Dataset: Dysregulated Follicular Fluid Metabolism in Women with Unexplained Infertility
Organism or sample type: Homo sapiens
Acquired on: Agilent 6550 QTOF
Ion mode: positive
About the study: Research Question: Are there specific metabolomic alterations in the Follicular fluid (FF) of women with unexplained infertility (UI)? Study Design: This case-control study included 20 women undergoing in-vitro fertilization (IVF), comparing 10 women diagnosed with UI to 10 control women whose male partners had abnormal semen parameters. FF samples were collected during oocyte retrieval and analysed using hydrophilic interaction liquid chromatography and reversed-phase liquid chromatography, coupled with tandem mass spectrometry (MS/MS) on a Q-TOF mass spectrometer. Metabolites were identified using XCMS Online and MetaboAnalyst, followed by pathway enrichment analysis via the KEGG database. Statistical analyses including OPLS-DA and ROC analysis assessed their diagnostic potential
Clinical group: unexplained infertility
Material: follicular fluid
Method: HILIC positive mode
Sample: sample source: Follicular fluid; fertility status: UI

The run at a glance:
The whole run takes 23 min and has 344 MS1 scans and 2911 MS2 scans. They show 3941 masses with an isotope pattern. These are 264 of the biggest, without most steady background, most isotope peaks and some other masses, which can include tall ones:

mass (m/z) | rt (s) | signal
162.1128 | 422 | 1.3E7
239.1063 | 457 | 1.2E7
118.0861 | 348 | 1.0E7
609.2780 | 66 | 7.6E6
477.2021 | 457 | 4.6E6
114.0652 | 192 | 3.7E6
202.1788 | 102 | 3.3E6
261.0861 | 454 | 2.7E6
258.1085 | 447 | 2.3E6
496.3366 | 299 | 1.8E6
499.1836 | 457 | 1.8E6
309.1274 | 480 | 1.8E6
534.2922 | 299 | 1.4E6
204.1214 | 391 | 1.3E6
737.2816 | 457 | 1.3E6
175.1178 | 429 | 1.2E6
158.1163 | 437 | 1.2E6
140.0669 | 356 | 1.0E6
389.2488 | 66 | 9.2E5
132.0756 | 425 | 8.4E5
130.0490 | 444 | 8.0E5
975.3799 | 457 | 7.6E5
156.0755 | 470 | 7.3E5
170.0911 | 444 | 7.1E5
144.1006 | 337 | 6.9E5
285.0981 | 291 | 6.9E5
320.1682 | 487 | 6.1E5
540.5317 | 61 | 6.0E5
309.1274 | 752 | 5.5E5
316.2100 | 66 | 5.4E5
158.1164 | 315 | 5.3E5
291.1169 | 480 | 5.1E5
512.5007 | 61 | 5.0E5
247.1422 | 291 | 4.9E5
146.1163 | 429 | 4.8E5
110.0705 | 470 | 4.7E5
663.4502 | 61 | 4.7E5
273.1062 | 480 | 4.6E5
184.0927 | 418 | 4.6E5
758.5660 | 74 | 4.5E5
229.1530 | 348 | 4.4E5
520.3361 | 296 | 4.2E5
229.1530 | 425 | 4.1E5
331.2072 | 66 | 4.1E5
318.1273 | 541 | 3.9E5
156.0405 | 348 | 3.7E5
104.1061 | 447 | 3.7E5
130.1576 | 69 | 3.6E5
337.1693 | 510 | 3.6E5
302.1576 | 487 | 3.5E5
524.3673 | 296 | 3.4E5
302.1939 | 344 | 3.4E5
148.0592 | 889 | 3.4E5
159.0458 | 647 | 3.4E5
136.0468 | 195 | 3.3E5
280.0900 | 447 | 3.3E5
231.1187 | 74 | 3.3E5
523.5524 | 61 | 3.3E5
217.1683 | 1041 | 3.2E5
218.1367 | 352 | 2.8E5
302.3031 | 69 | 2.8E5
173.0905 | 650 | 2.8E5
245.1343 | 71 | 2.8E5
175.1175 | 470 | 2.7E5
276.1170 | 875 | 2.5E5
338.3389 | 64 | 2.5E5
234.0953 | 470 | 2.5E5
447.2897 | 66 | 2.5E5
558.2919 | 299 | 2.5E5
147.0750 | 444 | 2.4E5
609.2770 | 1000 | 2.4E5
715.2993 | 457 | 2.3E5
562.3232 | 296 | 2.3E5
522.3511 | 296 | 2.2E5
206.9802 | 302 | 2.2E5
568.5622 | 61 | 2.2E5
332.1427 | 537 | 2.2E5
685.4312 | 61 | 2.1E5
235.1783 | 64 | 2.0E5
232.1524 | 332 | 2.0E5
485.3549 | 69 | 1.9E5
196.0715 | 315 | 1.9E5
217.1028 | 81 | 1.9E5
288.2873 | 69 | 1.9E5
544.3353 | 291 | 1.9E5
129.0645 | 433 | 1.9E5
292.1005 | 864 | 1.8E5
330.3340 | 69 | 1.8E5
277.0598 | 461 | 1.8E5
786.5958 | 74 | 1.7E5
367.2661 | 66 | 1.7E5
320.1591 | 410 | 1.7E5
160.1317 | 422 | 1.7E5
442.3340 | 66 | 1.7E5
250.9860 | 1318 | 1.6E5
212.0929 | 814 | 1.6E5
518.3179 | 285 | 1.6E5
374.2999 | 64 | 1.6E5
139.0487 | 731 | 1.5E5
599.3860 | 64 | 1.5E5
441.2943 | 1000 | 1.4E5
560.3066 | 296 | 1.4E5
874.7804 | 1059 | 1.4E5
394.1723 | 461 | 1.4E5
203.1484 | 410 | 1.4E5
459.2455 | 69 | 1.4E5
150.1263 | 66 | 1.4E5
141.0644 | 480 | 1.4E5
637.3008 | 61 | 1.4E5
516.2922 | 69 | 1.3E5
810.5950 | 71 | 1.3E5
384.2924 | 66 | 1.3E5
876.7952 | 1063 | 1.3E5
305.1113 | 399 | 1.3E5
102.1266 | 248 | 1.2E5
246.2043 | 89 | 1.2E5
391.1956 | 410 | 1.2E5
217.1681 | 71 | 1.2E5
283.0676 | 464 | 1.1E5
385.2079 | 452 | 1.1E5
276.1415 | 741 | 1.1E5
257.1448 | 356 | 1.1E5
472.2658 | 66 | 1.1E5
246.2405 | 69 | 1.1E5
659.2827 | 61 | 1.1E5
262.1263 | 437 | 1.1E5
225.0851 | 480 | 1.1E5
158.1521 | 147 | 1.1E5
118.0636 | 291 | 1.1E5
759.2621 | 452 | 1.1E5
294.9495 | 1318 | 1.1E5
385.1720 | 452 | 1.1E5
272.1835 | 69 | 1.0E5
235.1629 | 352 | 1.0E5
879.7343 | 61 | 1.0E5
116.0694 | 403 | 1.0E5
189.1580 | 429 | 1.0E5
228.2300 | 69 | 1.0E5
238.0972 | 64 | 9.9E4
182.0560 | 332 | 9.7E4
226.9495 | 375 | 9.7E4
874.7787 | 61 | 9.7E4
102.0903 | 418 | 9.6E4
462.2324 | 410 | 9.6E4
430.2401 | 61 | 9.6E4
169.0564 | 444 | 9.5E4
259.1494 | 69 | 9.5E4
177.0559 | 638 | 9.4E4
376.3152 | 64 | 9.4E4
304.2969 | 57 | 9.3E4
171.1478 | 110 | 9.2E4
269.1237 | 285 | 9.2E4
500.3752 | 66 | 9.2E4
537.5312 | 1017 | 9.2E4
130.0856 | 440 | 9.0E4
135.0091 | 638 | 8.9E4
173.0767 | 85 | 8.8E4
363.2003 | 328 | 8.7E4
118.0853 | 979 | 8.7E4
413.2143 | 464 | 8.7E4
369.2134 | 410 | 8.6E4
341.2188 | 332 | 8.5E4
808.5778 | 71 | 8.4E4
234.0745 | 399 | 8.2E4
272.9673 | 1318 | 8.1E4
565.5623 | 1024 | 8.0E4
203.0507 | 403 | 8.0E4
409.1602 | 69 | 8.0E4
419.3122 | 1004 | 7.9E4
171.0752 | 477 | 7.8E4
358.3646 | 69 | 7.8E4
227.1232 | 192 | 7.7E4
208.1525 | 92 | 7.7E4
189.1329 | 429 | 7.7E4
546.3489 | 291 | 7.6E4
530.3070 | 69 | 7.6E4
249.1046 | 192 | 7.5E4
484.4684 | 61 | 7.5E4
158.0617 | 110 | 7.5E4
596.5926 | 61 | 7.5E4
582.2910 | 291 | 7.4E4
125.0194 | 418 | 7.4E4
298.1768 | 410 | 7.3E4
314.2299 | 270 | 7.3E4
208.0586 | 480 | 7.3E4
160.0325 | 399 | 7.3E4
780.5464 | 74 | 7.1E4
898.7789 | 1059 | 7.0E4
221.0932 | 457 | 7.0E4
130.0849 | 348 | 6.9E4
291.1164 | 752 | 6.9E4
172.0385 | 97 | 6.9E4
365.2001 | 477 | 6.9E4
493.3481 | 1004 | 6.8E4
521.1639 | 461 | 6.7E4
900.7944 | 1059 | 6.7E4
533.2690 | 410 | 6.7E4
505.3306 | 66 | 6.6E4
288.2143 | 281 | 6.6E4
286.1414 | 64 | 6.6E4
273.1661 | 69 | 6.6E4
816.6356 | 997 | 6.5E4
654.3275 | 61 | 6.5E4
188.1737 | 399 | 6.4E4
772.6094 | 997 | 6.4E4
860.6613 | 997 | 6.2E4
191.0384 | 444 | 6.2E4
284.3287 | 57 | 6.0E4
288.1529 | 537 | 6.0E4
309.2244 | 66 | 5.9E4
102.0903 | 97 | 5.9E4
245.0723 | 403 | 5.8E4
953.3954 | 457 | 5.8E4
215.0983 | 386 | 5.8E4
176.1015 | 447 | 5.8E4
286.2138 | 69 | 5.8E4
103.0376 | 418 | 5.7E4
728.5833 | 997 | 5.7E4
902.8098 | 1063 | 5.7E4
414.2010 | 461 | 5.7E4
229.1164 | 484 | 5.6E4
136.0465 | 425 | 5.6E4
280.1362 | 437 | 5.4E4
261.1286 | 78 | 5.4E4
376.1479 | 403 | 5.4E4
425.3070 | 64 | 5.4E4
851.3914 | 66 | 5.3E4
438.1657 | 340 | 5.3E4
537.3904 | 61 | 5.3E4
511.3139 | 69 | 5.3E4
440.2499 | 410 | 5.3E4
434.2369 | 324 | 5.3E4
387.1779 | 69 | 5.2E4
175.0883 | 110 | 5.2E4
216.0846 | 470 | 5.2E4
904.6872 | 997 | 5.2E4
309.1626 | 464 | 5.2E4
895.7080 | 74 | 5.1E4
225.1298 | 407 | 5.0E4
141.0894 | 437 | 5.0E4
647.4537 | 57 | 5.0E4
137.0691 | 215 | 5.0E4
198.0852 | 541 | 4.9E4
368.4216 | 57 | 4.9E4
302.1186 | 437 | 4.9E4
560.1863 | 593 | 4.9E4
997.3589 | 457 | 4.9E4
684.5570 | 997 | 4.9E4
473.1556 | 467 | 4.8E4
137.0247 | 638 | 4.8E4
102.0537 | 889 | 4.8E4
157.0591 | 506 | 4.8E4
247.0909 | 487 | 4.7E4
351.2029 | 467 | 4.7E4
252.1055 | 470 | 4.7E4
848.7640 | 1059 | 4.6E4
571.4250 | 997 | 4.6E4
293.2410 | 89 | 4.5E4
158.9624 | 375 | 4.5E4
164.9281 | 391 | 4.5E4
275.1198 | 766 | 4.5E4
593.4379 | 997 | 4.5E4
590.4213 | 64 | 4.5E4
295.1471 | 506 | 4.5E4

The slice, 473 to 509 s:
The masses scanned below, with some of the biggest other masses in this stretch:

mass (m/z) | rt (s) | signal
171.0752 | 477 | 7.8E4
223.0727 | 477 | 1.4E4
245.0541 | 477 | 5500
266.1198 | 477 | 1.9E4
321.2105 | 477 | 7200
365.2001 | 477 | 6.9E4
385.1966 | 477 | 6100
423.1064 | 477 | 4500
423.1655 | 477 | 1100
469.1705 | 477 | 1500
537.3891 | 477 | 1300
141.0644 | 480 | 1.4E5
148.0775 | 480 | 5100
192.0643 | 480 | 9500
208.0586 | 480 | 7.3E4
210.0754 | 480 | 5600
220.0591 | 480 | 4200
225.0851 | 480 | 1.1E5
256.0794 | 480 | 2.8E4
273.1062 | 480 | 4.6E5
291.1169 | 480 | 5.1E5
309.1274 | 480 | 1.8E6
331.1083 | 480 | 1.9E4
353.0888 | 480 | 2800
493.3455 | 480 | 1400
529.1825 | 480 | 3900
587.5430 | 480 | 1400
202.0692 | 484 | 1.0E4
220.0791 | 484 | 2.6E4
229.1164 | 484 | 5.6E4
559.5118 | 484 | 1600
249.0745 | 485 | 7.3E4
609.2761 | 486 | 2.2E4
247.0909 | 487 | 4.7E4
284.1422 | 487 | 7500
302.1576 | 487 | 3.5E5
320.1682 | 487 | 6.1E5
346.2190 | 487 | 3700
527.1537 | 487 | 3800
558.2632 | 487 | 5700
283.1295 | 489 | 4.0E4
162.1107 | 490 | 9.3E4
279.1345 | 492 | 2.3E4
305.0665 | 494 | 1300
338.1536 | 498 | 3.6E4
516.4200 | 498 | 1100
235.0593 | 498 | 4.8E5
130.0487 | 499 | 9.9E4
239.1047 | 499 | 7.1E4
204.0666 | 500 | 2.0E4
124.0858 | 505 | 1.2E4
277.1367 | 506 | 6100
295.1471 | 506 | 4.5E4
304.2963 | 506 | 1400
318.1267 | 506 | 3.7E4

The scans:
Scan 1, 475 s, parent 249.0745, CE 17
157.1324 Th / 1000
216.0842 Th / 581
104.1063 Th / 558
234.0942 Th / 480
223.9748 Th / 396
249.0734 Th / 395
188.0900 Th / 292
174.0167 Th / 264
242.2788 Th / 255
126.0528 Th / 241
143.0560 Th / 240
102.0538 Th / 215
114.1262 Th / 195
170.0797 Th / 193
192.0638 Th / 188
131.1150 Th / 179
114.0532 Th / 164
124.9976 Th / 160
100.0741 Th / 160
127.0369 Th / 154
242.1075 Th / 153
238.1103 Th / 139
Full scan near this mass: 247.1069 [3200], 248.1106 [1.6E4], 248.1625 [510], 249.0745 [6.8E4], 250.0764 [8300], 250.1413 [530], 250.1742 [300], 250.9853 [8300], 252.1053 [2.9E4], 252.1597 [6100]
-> Small ions: 114.0532 C5H8NO2+, 104.1063 C5H14NO+, 102.0538 C4H8NO2+. No confident formula. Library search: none.

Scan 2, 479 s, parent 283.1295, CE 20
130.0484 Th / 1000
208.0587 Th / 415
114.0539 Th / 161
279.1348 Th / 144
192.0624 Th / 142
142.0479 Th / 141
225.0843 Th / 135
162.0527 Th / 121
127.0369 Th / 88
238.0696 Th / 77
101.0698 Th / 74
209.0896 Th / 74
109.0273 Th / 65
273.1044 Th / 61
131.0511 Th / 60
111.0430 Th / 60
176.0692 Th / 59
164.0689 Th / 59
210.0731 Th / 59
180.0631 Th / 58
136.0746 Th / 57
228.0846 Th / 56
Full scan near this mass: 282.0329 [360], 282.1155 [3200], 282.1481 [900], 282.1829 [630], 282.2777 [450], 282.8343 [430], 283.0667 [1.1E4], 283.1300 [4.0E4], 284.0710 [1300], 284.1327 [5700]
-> Ion C10H23N2O5S+, likely [M+H]+ of C10H22N2O5S; structure open. This scan alone may not settle the call. (p = 0.72).
Peaks:
101.0698 C4H9N2O+
109.0273 C6H5O2+
111.0430 C6H7O2+
114.0539 C5H8NO2+
130.0484 C5H8NO3+
136.0746 C8H10NO+
142.0479 C6H8NO3+
164.0689 C9H10NO2+

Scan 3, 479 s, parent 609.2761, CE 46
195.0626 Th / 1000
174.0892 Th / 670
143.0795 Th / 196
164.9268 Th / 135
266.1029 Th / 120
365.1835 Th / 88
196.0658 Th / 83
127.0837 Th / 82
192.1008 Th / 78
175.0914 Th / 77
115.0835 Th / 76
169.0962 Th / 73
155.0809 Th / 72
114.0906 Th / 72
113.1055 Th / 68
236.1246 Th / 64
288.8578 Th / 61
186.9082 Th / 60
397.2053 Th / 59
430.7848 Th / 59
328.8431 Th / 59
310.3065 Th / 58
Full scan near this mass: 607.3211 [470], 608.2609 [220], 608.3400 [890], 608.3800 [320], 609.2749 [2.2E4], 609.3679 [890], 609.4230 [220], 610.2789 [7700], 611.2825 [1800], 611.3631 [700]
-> Tentatively Reserpine, COC(=O)C1C2CC3c4[nH]c5cc(OC)ccc5c4CCN3CC2CC(OC(=O)c2cc(OC)c(OC)c(OC)c2)C1OC (C33H40N2O9, [M+H]+). (p = 0.61).
Candidates for C33H40N2O9 [M+H]+, with the chance of each:
61% Reserpine, COC(=O)C1C2CC3c4[nH]c5cc(OC)ccc5c4CCN3CC2CC(OC(=O)c2cc(OC)c(OC)c(OC)c2)C1OC
12% Methoserpidine, COC(=O)C1C2CC3c4[nH]c5ccc(OC)cc5c4CCN3CC2CC(OC(=O)c2cc(OC)c(OC)c(OC)c2)C1OC
27% other
Peaks:
113.1055 C6H13N2+
114.0906 C6H12NO+
143.0795 C6H11N2O2+
155.0809 C7H11N2O2+
169.0962 C8H13N2O2+
174.0892 C11H12NO+
192.1008 C11H14NO2+
195.0626 C10H11O4+
266.1029 C16H14N2O2+•
365.1835 C22H25N2O3+

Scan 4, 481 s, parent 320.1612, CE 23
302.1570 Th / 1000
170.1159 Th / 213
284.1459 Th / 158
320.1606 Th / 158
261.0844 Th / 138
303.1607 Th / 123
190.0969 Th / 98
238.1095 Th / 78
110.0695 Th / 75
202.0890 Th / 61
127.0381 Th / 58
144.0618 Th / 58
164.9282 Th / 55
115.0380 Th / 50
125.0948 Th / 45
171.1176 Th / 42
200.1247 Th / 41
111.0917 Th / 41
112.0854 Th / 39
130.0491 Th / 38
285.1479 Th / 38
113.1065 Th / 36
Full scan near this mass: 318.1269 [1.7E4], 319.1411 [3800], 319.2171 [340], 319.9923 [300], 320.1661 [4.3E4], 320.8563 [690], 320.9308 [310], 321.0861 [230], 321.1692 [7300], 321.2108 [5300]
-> Small ions: 127.0381 C6H7O3+, 115.0380 C5H7O3+, 110.0695 C5H8N3+. No confident formula. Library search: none.

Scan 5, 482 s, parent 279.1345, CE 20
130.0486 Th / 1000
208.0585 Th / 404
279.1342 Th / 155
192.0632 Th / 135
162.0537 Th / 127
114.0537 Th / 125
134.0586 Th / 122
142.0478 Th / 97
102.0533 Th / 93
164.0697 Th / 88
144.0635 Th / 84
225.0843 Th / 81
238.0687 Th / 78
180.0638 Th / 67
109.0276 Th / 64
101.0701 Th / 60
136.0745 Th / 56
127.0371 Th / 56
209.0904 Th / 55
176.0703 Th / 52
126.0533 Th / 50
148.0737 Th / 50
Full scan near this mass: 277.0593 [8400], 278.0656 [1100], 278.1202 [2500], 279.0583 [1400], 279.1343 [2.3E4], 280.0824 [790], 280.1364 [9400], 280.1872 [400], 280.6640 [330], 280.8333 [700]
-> Small ions: 144.0635 C6H10NO3+, 130.0486 C5H8NO3+, 114.0537 C5H8NO2+, 102.0533 C4H8NO2+, 101.0701 C4H9N2O+. No confident formula. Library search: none.

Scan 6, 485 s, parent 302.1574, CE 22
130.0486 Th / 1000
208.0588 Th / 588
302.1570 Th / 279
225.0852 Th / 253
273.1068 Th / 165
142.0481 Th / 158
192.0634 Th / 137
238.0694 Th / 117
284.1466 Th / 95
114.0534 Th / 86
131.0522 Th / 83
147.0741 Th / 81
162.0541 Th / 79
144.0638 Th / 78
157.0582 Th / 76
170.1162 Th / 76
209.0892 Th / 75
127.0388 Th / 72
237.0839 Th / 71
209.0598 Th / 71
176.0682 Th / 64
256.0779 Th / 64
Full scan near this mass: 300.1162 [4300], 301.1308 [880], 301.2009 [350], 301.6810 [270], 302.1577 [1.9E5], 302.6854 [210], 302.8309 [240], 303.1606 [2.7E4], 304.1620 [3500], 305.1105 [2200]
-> Tentative composition C14H24NO6+. This spectrum alone may not be enough to confirm it.

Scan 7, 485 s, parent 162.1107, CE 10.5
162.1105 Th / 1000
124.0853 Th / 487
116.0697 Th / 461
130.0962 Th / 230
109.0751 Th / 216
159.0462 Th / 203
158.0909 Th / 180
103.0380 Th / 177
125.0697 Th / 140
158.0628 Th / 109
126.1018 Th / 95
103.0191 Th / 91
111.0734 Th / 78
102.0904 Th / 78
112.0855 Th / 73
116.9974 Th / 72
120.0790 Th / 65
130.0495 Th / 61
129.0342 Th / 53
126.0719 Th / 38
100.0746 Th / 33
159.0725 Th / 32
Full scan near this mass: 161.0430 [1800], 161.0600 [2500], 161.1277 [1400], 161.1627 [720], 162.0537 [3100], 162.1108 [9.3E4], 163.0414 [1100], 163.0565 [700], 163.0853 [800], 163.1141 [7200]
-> Tentative composition C7H16NO3+. This spectrum alone may not be enough to confirm it.

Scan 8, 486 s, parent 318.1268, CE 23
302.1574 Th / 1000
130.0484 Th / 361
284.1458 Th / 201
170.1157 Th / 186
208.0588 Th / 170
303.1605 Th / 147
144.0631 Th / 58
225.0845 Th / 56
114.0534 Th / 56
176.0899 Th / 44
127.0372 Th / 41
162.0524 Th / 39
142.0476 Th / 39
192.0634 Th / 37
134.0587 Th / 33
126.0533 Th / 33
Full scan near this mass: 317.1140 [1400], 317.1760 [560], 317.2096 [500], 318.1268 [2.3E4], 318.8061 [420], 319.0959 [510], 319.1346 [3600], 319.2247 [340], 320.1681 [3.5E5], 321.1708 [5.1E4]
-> Small ions: 130.0484 C5H8NO3+, 114.0534 C5H8NO2+. No confident formula. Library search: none.

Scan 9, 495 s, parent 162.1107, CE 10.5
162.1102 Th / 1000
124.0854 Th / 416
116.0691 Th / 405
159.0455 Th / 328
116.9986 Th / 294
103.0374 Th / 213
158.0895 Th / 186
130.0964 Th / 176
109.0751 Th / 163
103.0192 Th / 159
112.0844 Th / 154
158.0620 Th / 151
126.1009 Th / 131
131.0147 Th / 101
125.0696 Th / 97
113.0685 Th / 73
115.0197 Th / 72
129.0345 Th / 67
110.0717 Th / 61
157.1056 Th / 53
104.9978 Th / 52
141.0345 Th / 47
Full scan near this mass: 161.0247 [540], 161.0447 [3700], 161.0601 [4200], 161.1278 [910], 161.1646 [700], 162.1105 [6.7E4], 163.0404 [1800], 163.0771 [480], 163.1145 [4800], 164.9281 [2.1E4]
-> Mass differences fit C2H6O to 116.0691, C3H9N to 103.0374. Small ions: 116.0691 C5H10NO2+, 103.0374 C4H7O3+. No confident formula. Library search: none.

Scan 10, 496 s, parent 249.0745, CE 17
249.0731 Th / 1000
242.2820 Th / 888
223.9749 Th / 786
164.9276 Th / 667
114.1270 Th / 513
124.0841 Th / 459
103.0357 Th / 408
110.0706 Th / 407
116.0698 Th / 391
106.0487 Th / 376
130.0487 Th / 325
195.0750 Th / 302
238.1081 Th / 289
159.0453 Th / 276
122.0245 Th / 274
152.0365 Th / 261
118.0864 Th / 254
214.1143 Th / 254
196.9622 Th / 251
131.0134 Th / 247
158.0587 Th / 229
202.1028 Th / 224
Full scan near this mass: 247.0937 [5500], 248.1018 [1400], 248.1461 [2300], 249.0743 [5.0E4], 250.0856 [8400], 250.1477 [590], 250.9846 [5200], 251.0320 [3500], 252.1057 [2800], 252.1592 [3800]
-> Small ions: 130.0487 C5H8NO3+, 116.0698 C5H10NO2+, 106.0487 C3H8NO3+. No confident formula. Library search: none.

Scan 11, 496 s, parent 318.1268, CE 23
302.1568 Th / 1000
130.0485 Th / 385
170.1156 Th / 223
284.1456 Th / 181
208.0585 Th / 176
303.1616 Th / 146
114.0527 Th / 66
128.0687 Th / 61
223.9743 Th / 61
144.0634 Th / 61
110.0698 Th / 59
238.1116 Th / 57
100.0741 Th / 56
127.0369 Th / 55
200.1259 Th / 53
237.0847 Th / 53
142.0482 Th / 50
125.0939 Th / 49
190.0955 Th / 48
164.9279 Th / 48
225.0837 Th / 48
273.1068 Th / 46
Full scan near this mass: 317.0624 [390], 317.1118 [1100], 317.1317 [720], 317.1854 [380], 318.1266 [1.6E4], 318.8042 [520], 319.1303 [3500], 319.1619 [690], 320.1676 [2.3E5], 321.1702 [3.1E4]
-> Tentative composition C12H20N3O7+. This spectrum alone may not be enough to confirm it. Much of the strong signal is not assigned to this ion.

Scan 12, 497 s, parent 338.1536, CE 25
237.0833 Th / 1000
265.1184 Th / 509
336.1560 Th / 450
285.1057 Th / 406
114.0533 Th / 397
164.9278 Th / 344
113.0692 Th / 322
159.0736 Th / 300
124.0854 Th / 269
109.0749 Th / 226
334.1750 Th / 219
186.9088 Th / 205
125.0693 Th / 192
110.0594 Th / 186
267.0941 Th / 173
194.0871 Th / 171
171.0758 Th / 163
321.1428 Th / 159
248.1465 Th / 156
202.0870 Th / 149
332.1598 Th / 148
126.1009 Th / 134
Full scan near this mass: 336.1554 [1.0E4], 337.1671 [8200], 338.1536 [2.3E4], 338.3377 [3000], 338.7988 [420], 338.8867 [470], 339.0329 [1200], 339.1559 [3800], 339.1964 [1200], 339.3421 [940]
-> Small ions: 126.1009 C6H12N3+, 124.0854 C6H10N3+, 114.0533 C5H8NO2+, 113.0692 C5H9N2O+, 110.0594 C6H8NO+, 109.0749 C6H9N2+. No confident formula. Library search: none.

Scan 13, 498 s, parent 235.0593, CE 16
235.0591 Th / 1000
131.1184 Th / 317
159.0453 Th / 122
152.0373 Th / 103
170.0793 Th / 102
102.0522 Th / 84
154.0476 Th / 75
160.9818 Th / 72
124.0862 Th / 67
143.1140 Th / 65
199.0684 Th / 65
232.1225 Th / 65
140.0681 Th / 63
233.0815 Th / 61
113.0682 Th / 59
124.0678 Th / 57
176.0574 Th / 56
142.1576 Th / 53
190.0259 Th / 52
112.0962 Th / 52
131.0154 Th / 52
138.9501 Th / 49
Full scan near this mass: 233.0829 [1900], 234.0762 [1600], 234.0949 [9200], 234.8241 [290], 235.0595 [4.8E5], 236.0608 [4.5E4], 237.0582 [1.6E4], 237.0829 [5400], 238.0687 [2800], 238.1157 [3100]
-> No confident formula. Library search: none.

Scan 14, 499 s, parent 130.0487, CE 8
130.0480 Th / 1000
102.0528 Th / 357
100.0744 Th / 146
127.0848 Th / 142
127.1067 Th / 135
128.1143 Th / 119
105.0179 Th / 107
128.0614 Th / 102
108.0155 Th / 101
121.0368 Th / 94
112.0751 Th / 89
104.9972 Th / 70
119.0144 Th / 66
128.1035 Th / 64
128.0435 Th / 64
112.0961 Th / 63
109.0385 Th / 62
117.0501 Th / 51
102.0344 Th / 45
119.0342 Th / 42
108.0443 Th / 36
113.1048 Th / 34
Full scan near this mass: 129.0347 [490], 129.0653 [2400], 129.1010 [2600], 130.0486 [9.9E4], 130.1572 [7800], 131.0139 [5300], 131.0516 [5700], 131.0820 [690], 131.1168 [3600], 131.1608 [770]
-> Tentative composition C5H8NO3+.

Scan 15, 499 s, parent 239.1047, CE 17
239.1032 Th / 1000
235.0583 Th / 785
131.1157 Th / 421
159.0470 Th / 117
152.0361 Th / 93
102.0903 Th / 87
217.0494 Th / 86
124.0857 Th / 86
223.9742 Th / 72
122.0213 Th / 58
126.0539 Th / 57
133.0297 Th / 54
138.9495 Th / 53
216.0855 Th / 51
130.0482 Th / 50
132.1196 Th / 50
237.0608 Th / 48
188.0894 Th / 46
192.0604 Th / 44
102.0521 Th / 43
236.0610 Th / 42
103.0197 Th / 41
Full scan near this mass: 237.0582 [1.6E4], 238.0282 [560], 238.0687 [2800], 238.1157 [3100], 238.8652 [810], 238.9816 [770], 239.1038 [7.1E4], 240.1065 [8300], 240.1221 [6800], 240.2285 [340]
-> Tentative composition C8H19N2O4S+. This scan alone may not settle the call.

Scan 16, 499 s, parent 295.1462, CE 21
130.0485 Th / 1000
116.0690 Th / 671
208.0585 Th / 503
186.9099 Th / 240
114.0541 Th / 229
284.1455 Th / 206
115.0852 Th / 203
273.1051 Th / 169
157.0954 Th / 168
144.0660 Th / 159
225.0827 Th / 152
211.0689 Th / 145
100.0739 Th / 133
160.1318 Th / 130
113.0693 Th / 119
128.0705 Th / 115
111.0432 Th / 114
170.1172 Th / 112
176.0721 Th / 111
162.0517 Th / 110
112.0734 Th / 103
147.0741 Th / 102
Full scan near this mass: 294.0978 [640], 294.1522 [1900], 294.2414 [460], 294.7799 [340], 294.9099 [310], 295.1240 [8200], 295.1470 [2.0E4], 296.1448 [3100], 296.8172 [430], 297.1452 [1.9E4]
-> Mass differences fit C6H12O6 to 115.0852. Small ions: 116.0690 C5H10NO2+, 115.0852 C5H11N2O+, 114.0541 C5H8NO2+, 113.0693 C5H9N2O+. No confident formula. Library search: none.

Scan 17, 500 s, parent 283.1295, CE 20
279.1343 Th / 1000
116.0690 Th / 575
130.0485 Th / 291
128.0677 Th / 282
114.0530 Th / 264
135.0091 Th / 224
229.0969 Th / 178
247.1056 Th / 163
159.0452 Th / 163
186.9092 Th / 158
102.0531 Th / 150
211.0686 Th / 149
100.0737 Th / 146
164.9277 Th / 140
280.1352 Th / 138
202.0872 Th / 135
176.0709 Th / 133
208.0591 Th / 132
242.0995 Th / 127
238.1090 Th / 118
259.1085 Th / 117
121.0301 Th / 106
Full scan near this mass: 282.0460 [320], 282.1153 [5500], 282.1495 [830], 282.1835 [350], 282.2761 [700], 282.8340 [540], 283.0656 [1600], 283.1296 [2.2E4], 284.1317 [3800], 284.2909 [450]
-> Tentative composition C10H23N2O5S+. This scan alone may not settle the call.

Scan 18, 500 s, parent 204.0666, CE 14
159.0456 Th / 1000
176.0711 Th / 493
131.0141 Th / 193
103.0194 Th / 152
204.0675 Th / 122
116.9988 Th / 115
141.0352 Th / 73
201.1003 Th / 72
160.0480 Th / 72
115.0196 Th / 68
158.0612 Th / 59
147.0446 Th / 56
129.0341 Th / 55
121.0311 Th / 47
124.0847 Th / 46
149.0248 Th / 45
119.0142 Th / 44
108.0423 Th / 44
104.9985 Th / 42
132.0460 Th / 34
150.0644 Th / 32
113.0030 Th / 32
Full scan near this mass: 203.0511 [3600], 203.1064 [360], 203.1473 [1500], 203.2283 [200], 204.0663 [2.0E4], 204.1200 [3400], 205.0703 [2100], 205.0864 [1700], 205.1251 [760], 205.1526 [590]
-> Mass differences fit CO to 176.0711, CH3NO to 159.0456. No confident formula. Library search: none.

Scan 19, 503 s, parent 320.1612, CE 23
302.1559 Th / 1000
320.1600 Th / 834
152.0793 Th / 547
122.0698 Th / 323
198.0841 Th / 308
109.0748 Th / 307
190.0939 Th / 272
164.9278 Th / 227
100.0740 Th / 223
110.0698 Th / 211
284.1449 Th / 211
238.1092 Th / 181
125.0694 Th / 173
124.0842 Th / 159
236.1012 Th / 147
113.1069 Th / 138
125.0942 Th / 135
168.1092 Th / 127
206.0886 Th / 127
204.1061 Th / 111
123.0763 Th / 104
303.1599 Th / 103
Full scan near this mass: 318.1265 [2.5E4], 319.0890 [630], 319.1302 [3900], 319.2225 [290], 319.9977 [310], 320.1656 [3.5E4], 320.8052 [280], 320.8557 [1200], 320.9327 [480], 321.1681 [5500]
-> Small ions: 122.0698 C6H8N3+, 113.1069 C6H13N2+, 110.0698 C5H8N3+, 109.0748 C6H9N2+. No confident formula. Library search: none.

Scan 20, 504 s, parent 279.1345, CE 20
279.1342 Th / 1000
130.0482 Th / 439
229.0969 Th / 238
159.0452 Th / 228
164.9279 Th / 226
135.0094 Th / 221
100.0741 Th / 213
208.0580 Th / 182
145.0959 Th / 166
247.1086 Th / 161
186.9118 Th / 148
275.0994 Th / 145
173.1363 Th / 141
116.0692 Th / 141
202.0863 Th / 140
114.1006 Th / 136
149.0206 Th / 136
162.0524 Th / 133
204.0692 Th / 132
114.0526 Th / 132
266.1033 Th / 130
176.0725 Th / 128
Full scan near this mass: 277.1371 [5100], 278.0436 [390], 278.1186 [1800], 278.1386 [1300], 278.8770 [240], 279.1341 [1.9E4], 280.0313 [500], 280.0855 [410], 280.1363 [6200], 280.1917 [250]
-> Mass differences fit CH4O to 247.1086. Small ions: 145.0959 C6H13N2O2+, 130.0482 C5H8NO3+, 116.0692 C5H10NO2+. No confident formula. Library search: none.

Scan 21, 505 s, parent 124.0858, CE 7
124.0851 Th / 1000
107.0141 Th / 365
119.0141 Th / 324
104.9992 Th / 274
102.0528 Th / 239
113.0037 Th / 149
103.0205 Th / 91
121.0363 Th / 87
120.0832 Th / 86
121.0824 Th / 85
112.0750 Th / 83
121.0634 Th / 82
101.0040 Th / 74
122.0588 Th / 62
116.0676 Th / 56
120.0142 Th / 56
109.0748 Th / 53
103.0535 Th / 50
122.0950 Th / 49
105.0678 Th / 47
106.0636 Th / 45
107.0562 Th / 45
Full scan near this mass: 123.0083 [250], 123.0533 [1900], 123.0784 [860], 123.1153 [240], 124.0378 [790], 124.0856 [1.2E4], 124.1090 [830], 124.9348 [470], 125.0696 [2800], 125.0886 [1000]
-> Tentative composition C6H10N3+. Much of the strong signal is not assigned to this ion.

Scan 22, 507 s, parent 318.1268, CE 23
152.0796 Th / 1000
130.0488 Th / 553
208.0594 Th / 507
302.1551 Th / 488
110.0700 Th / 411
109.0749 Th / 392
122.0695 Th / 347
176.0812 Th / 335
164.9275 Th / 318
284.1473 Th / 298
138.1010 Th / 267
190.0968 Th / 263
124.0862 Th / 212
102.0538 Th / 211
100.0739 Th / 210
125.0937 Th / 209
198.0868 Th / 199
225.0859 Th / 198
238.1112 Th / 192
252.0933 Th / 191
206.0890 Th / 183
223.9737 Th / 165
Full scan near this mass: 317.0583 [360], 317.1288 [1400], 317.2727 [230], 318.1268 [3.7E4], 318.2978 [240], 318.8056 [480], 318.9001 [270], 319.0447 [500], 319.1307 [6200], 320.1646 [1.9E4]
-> Tentative composition C12H20N3O7+. This spectrum alone may not be enough to confirm it. (p = 0.60).
Candidates for C12H19N3O7 [M+H]+, with the chance of each:
12% N-(1-Deoxy-1-fructosyl)histidine, O=C(O)C(Cc1c[nH]cn1)NCC1(O)OC(CO)C(O)C1O
11% <small>D</small>-Fructose-<small>L</small>-histidine, O=C(O)C(Cc1cnc[nH]1)NCC(=O)C(O)C(O)C(O)CO
77% other
Peaks:
100.0739 C5H10NO+
102.0538 C4H8NO2+
109.0749 C6H9N2+
110.0700 C5H8N3+
122.0695 C6H8N3+
124.0862 C6H10N3+
130.0488 C5H8NO3+
138.1010 C7H12N3+
152.0796 C7H10N3O+
176.0812 C9H10N3O+
190.0968 C10H12N3O+
208.0594 C10H10NO4+
225.0859 C10H13N2O4+ (loss of C2H7NO3)

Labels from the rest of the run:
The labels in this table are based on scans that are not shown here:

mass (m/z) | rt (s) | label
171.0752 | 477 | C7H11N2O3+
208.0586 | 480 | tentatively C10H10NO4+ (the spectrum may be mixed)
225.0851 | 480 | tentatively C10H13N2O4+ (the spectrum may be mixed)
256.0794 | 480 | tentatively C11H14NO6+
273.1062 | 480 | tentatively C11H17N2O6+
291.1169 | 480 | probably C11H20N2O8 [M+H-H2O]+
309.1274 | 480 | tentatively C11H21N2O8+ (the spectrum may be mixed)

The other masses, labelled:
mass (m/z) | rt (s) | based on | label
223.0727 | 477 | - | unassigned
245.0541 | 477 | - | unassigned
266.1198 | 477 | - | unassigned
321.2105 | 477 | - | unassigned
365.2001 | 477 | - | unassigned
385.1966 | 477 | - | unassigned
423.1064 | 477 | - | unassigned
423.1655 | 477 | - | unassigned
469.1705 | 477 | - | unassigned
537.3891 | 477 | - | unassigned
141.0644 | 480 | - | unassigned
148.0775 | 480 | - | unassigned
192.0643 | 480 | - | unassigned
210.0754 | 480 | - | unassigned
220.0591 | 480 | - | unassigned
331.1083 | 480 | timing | probably [M+Na]+ of the molecule that gives 309.1274 (tentatively C11H20N2O8)
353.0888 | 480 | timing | probably [M+2Na-H]+ of the molecule that gives 309.1274 (tentatively C11H20N2O8)
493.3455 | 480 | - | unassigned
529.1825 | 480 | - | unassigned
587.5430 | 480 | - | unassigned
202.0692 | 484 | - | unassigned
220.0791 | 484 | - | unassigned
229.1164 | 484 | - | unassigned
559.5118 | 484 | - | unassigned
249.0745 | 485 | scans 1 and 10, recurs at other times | unassigned (perhaps background, or a peak's tail)
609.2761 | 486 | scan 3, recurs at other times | tentatively Reserpine, C33H40N2O9 [M+H]+, often an added standard (perhaps background, or a peak's tail)
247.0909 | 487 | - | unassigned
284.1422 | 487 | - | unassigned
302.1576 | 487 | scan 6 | tentatively C14H24NO6+
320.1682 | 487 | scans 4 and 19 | unassigned
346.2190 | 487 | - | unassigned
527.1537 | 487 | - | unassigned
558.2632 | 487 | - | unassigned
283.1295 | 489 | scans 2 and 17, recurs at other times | probably C10H22N2O5S [M+H]+ (perhaps background, or a peak's tail)
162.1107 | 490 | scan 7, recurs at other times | tentatively C7H16NO3+ (perhaps background, or a peak's tail)
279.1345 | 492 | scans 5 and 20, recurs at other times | unassigned (perhaps background, or a peak's tail)
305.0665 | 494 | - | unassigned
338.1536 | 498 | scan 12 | unassigned
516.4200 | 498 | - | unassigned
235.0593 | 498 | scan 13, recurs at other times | unassigned (perhaps background, or a peak's tail)
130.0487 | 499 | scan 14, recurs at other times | tentatively C5H8NO3+ (perhaps background, or a peak's tail)
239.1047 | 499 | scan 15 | tentatively C8H19N2O4S+
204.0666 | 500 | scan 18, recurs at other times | unassigned (perhaps background, or a peak's tail)
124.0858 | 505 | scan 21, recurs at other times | tentatively C6H10N3+ (the spectrum may be mixed) (perhaps background, or a peak's tail)
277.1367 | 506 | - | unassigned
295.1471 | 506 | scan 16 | unassigned
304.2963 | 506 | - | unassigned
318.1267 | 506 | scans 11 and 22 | tentatively C12H20N3O7+ (the spectrum may be mixed)

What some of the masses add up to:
- At 480 s, 3 masses probably come from one molecule, C11H20N2O8: 309.1274 [M+H]+, 331.1083 [M+Na]+ and 353.0888 [M+2Na-H]+.